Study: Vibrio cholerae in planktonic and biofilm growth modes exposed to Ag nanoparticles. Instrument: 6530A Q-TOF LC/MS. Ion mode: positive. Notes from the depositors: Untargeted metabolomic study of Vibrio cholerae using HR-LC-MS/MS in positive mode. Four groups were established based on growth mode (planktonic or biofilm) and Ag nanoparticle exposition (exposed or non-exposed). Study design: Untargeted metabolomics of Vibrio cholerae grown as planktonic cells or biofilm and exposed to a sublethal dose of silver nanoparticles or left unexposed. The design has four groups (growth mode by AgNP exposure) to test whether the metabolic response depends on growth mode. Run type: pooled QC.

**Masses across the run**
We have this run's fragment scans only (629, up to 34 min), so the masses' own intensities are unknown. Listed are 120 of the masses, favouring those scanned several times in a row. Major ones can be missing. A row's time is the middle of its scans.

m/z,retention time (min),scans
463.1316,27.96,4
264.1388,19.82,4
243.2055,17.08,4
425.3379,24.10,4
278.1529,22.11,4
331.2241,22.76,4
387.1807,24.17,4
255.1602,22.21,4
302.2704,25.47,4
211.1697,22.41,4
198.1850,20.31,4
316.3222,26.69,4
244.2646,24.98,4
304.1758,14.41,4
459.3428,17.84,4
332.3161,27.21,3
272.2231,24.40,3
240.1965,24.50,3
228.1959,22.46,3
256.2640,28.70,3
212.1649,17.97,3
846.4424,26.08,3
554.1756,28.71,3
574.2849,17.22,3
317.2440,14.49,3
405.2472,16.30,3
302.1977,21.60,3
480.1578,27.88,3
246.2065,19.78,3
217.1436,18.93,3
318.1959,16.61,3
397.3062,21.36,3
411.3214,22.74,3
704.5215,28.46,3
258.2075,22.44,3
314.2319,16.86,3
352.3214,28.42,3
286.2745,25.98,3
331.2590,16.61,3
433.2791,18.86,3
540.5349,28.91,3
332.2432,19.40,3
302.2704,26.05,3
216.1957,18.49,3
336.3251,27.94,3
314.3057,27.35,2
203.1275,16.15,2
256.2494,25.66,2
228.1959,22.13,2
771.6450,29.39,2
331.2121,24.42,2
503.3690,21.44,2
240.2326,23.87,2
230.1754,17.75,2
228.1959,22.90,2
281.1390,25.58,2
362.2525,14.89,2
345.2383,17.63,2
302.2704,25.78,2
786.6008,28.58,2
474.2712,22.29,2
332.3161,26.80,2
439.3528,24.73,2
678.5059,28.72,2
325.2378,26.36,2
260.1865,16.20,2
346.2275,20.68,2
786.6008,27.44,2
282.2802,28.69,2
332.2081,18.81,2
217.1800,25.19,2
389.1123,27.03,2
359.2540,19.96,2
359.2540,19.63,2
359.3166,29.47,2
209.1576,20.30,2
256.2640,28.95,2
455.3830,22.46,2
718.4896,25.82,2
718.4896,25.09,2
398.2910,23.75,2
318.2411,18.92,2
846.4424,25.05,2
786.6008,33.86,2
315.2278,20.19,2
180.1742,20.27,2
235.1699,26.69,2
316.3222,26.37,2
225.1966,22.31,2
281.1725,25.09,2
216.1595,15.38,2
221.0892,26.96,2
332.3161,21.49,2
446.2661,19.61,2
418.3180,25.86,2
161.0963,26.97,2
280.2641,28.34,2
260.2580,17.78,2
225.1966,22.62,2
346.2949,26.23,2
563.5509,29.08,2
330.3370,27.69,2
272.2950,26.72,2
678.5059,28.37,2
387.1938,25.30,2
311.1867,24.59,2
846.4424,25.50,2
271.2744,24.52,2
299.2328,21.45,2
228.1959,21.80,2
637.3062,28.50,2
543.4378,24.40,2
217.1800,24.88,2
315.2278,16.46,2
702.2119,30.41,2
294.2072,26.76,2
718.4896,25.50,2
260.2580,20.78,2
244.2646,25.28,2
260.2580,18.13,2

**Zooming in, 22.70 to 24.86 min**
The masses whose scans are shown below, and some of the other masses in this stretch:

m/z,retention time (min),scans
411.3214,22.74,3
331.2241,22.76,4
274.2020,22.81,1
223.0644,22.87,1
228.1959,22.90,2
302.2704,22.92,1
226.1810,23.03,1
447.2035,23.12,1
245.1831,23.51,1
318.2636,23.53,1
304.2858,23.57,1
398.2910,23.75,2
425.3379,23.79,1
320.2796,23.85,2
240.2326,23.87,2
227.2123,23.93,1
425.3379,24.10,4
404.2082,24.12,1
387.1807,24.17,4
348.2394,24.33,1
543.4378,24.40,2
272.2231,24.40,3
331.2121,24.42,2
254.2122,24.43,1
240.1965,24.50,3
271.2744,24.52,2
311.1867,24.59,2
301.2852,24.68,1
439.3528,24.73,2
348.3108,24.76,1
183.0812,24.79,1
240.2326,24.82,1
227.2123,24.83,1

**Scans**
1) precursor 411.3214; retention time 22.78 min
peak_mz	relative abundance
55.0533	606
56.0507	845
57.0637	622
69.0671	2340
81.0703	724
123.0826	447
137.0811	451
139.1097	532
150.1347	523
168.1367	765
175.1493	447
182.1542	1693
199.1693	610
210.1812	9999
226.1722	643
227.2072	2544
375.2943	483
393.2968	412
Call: Best ion formula, uncertain: C23H43N2O4+. This scan alone may not settle the call. Some main peaks are unassigned, so the spectrum may be mixed.

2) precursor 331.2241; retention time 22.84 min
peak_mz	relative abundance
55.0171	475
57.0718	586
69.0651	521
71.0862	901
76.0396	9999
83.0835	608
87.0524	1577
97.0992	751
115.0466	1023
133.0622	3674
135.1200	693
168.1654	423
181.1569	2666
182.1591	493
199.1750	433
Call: Best ion formula, uncertain: C16H31N2O5+. This spectrum alone may not be enough to confirm it. Estimated probability 0.62.
Possible structures for C16H30N2O5 [M+H]+ (probability):
  11% CCCCCCCCCC(O)CC(=O)NCC(=O)NCC(=O)O (in silico)
  89% none of these

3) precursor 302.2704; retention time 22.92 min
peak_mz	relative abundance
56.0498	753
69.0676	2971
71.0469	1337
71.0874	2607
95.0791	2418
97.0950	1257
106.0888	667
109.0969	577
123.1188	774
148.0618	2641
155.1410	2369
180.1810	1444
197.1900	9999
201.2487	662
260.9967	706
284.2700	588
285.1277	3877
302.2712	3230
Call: Best ion formula, uncertain: C17H36NO3+. Some main peaks are unassigned, so the spectrum may be mixed.

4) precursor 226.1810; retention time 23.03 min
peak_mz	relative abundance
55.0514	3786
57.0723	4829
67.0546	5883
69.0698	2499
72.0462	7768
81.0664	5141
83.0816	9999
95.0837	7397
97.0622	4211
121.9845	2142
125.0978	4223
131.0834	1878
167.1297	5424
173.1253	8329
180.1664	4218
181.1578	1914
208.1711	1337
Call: Mass differences fit CH3NO to 181.1578. Best ion formula, uncertain: C13H24NO2+. Some main peaks are unassigned, so the spectrum may be mixed.

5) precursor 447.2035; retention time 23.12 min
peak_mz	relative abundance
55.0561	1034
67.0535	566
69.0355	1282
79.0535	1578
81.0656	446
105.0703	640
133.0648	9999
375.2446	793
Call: Ion C24H31O8+, likely [M+H]+ of C24H30O8; structure open. Estimated probability 0.74.

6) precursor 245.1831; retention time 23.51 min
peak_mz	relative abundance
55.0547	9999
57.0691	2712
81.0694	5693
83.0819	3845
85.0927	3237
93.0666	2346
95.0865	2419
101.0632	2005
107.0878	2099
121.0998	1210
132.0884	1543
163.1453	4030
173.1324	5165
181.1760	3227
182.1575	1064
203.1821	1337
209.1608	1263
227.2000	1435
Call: Mass differences fit 2 H2O to 209.1608. No confident formula. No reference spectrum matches.

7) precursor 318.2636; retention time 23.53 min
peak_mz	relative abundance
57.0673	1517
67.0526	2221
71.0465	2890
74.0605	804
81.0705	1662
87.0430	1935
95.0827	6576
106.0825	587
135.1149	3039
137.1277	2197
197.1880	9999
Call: Fragments with one fitting formula: 87.0430 C4H7O2+, 81.0705 C6H9+, 74.0605 C3H8NO+. No confident formula. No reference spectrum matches.

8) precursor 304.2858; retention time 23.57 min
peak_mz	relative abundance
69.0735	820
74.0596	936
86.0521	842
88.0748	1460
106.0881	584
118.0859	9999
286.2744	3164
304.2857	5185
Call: Mass differences fit H2O to 286.2744. Ion C17H38NO3+, likely [M+H]+ of C17H37NO3; structure open. Estimated probability 0.87.
Possible structures for C17H37NO3 [M+H]+ (probability):
  15% CCCCCCCCCCC(O)CCN(CCO)CCO (in silico)
  7% CCCCCCCCCCCC(O)CN(CCO)CCO (in silico)
  78% none of these

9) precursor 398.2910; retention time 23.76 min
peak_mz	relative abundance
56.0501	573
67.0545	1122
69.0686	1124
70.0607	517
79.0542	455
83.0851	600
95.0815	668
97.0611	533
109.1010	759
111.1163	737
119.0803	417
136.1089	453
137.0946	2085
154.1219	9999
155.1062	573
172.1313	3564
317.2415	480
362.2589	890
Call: Ion C22H40NO5+, likely [M+H]+ of C22H39NO5; structure open. Estimated probability 0.93. Class: Fatty Acyls.
Possible structures for C22H39NO5 [M+H]+ (probability):
  10% O=C(O)CCCCCCCCCCCC(=O)NCC1(CC(=O)O)CCCCC1 (in silico)
  90% none of these

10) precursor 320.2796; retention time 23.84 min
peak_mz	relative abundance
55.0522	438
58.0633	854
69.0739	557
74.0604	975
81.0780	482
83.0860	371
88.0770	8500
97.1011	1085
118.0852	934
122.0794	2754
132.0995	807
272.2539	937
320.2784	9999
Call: Fragments with one fitting formula: 118.0852 C5H12NO2+, 97.1011 C7H13+, 74.0604 C3H8NO+. No confident formula. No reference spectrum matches.

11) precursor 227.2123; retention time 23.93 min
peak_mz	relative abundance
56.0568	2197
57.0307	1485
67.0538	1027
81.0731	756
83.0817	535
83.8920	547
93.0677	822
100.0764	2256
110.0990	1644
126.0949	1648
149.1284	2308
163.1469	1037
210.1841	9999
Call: Ion C13H27N2O+, likely [M+H]+ of C13H26N2O; structure open. Estimated probability 0.98.

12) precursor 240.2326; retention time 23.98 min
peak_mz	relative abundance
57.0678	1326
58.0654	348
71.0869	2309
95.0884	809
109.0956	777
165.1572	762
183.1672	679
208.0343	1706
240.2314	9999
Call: Best ion formula, uncertain: C15H30NO+.

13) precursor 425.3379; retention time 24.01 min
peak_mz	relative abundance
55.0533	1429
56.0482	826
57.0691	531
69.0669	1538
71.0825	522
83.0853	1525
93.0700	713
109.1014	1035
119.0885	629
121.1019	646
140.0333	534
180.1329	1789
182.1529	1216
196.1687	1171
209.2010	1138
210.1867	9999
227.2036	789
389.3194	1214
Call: Best ion formula, uncertain: C24H45N2O4+.

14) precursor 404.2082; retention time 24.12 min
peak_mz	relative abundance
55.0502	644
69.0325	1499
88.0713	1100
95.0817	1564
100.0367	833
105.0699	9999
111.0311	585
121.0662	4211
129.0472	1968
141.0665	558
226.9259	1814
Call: Best ion formula, uncertain: C23H26N5O2+. Estimated probability 0.74.

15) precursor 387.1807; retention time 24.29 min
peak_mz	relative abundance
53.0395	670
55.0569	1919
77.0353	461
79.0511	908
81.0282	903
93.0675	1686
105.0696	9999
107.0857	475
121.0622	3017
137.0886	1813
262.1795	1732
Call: The ion is C22H27O6+. This scan alone may not settle the call. Some main peaks are unassigned, so the spectrum may be mixed.

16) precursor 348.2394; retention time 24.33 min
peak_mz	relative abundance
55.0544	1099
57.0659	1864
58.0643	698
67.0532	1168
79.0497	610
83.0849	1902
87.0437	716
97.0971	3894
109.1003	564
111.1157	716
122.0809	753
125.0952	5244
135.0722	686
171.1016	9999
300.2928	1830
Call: Best ion formula, uncertain: C17H34NO6+. Estimated probability 0.63.

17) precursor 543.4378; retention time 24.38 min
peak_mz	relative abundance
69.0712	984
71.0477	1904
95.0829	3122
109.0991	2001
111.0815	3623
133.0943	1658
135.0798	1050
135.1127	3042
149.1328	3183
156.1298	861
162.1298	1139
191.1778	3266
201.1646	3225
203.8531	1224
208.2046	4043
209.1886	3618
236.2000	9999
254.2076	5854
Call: Best ion formula, uncertain: C30H59N2O6+. This scan alone may not settle the call. Estimated probability 0.81.

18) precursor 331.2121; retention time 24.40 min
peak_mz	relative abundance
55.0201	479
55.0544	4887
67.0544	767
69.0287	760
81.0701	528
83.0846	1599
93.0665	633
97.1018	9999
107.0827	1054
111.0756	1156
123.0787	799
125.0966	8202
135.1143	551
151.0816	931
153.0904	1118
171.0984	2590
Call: Ion C17H31O6+, likely [M+H]+ of C17H30O6; structure open. This scan alone may not settle the call. Estimated probability 0.71.

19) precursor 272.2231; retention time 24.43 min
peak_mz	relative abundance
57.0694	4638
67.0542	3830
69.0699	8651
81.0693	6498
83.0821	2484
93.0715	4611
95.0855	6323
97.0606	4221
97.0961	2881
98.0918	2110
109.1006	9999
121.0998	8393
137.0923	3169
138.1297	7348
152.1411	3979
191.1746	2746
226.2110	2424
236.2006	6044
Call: Mass differences fit 2 H2O to 236.2006. The ion is C15H30NO3+.

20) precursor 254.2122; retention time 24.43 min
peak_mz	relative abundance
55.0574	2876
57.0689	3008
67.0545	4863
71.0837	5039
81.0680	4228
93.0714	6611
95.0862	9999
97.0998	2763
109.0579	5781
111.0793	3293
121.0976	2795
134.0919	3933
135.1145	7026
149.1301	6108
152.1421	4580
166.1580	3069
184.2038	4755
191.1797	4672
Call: Best ion formula, uncertain: C15H28NO2+. Some main peaks are unassigned, so the spectrum may be mixed.

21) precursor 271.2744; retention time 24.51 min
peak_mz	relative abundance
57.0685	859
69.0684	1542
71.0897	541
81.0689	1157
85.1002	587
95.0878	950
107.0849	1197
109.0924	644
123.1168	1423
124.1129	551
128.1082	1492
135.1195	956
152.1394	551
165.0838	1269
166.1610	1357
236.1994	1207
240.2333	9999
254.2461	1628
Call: Mass differences fit NH3 to 254.2461. Ion C16H35N2O+, likely [M+H]+ of C16H34N2O; structure open. Estimated probability 0.81.

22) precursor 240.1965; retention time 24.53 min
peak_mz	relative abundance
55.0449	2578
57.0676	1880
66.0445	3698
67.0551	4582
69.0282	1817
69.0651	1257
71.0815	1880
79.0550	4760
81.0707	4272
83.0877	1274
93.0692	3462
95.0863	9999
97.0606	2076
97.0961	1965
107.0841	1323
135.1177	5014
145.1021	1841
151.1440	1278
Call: The ion is C14H26NO2+. Estimated probability 0.97.

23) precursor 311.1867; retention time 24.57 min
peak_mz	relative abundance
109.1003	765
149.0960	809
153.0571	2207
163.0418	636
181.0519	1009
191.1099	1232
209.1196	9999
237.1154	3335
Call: Best ion formula, uncertain: C17H27O5+. This scan alone may not settle the call. Some main peaks are unassigned, so the spectrum may be mixed.

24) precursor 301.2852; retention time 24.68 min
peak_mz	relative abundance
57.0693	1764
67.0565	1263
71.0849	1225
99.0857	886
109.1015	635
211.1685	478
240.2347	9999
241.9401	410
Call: Fragments with one fitting formula: 109.1015 C8H13+, 71.0849 C5H11+, 57.0693 C4H9+. No confident formula. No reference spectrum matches.

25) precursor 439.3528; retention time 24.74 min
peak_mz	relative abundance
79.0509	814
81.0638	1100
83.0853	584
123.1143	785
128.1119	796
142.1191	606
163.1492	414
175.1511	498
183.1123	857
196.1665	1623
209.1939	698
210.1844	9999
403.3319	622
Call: Best ion formula, uncertain: C25H47N2O4+. This scan alone may not settle the call. Estimated probability 0.86.

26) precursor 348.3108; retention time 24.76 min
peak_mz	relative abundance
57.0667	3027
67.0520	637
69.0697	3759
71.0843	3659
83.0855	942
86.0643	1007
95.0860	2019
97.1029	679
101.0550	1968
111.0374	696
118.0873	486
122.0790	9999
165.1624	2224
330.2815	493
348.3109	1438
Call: Best ion formula, uncertain: C19H42NO4+. This scan alone may not settle the call. Some main peaks are unassigned, so the spectrum may be mixed.

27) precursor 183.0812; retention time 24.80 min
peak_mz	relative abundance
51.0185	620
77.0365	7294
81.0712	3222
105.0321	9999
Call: Ion C13H11O+, likely [M+H]+ of C13H10O; structure open.

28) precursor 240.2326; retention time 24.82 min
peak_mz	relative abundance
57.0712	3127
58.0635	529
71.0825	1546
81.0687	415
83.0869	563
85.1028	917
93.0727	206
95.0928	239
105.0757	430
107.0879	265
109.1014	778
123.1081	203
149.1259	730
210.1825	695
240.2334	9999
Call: The ion is C15H30NO+. This scan alone may not settle the call.

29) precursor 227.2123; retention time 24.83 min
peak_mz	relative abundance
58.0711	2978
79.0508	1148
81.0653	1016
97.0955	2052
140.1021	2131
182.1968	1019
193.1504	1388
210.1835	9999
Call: Mass differences fit NH3 to 210.1835. Ion C13H27N2O+, likely [M+H]+ of C13H26N2O; structure open. Some main peaks are unassigned, so the spectrum may be mixed.

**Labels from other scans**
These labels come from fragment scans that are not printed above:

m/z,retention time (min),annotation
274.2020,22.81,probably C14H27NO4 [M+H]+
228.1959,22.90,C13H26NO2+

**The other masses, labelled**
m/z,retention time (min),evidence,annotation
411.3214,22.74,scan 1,tentatively C23H43N2O4+ (the spectrum may be mixed)
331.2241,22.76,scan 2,tentatively C16H31N2O5+
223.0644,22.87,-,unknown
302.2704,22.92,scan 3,tentatively C17H36NO3+ (the spectrum may be mixed)
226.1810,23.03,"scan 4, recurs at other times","tentatively C13H24NO2+ (the spectrum may be mixed) (perhaps background, or a peak's tail)"
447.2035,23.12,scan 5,probably C24H30O8 [M+H]+
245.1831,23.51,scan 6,unknown
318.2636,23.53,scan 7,unknown
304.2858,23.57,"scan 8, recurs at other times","probably C17H37NO3 [M+H]+ (perhaps background, or a peak's tail)"
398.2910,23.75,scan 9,probably C22H39NO5 [M+H]+
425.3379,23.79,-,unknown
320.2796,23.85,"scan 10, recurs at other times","unknown (perhaps background, or a peak's tail)"
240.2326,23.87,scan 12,tentatively C15H30NO+
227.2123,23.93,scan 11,probably C13H26N2O [M+H]+
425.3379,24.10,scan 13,tentatively C24H45N2O4+
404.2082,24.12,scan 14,tentatively C23H26N5O2+
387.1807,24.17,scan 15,probably C22H27O6+ (the spectrum may be mixed)
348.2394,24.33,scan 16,tentatively C17H34NO6+
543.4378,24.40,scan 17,tentatively C30H59N2O6+
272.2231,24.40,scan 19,probably C15H30NO3+
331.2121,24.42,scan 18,probably C17H30O6 [M+H]+
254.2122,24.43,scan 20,tentatively C15H28NO2+ (the spectrum may be mixed)
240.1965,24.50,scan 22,C14H26NO2+
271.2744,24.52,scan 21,probably C16H34N2O [M+H]+
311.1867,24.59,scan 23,tentatively C17H27O5+ (the spectrum may be mixed)
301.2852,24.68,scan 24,unknown
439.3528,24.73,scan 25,tentatively C25H47N2O4+
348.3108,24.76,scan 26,tentatively C19H42NO4+ (the spectrum may be mixed)
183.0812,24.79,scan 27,probably C13H10O [M+H]+
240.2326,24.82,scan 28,probably C15H30NO+
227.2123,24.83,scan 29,probably C13H26N2O [M+H]+ (the spectrum may be mixed)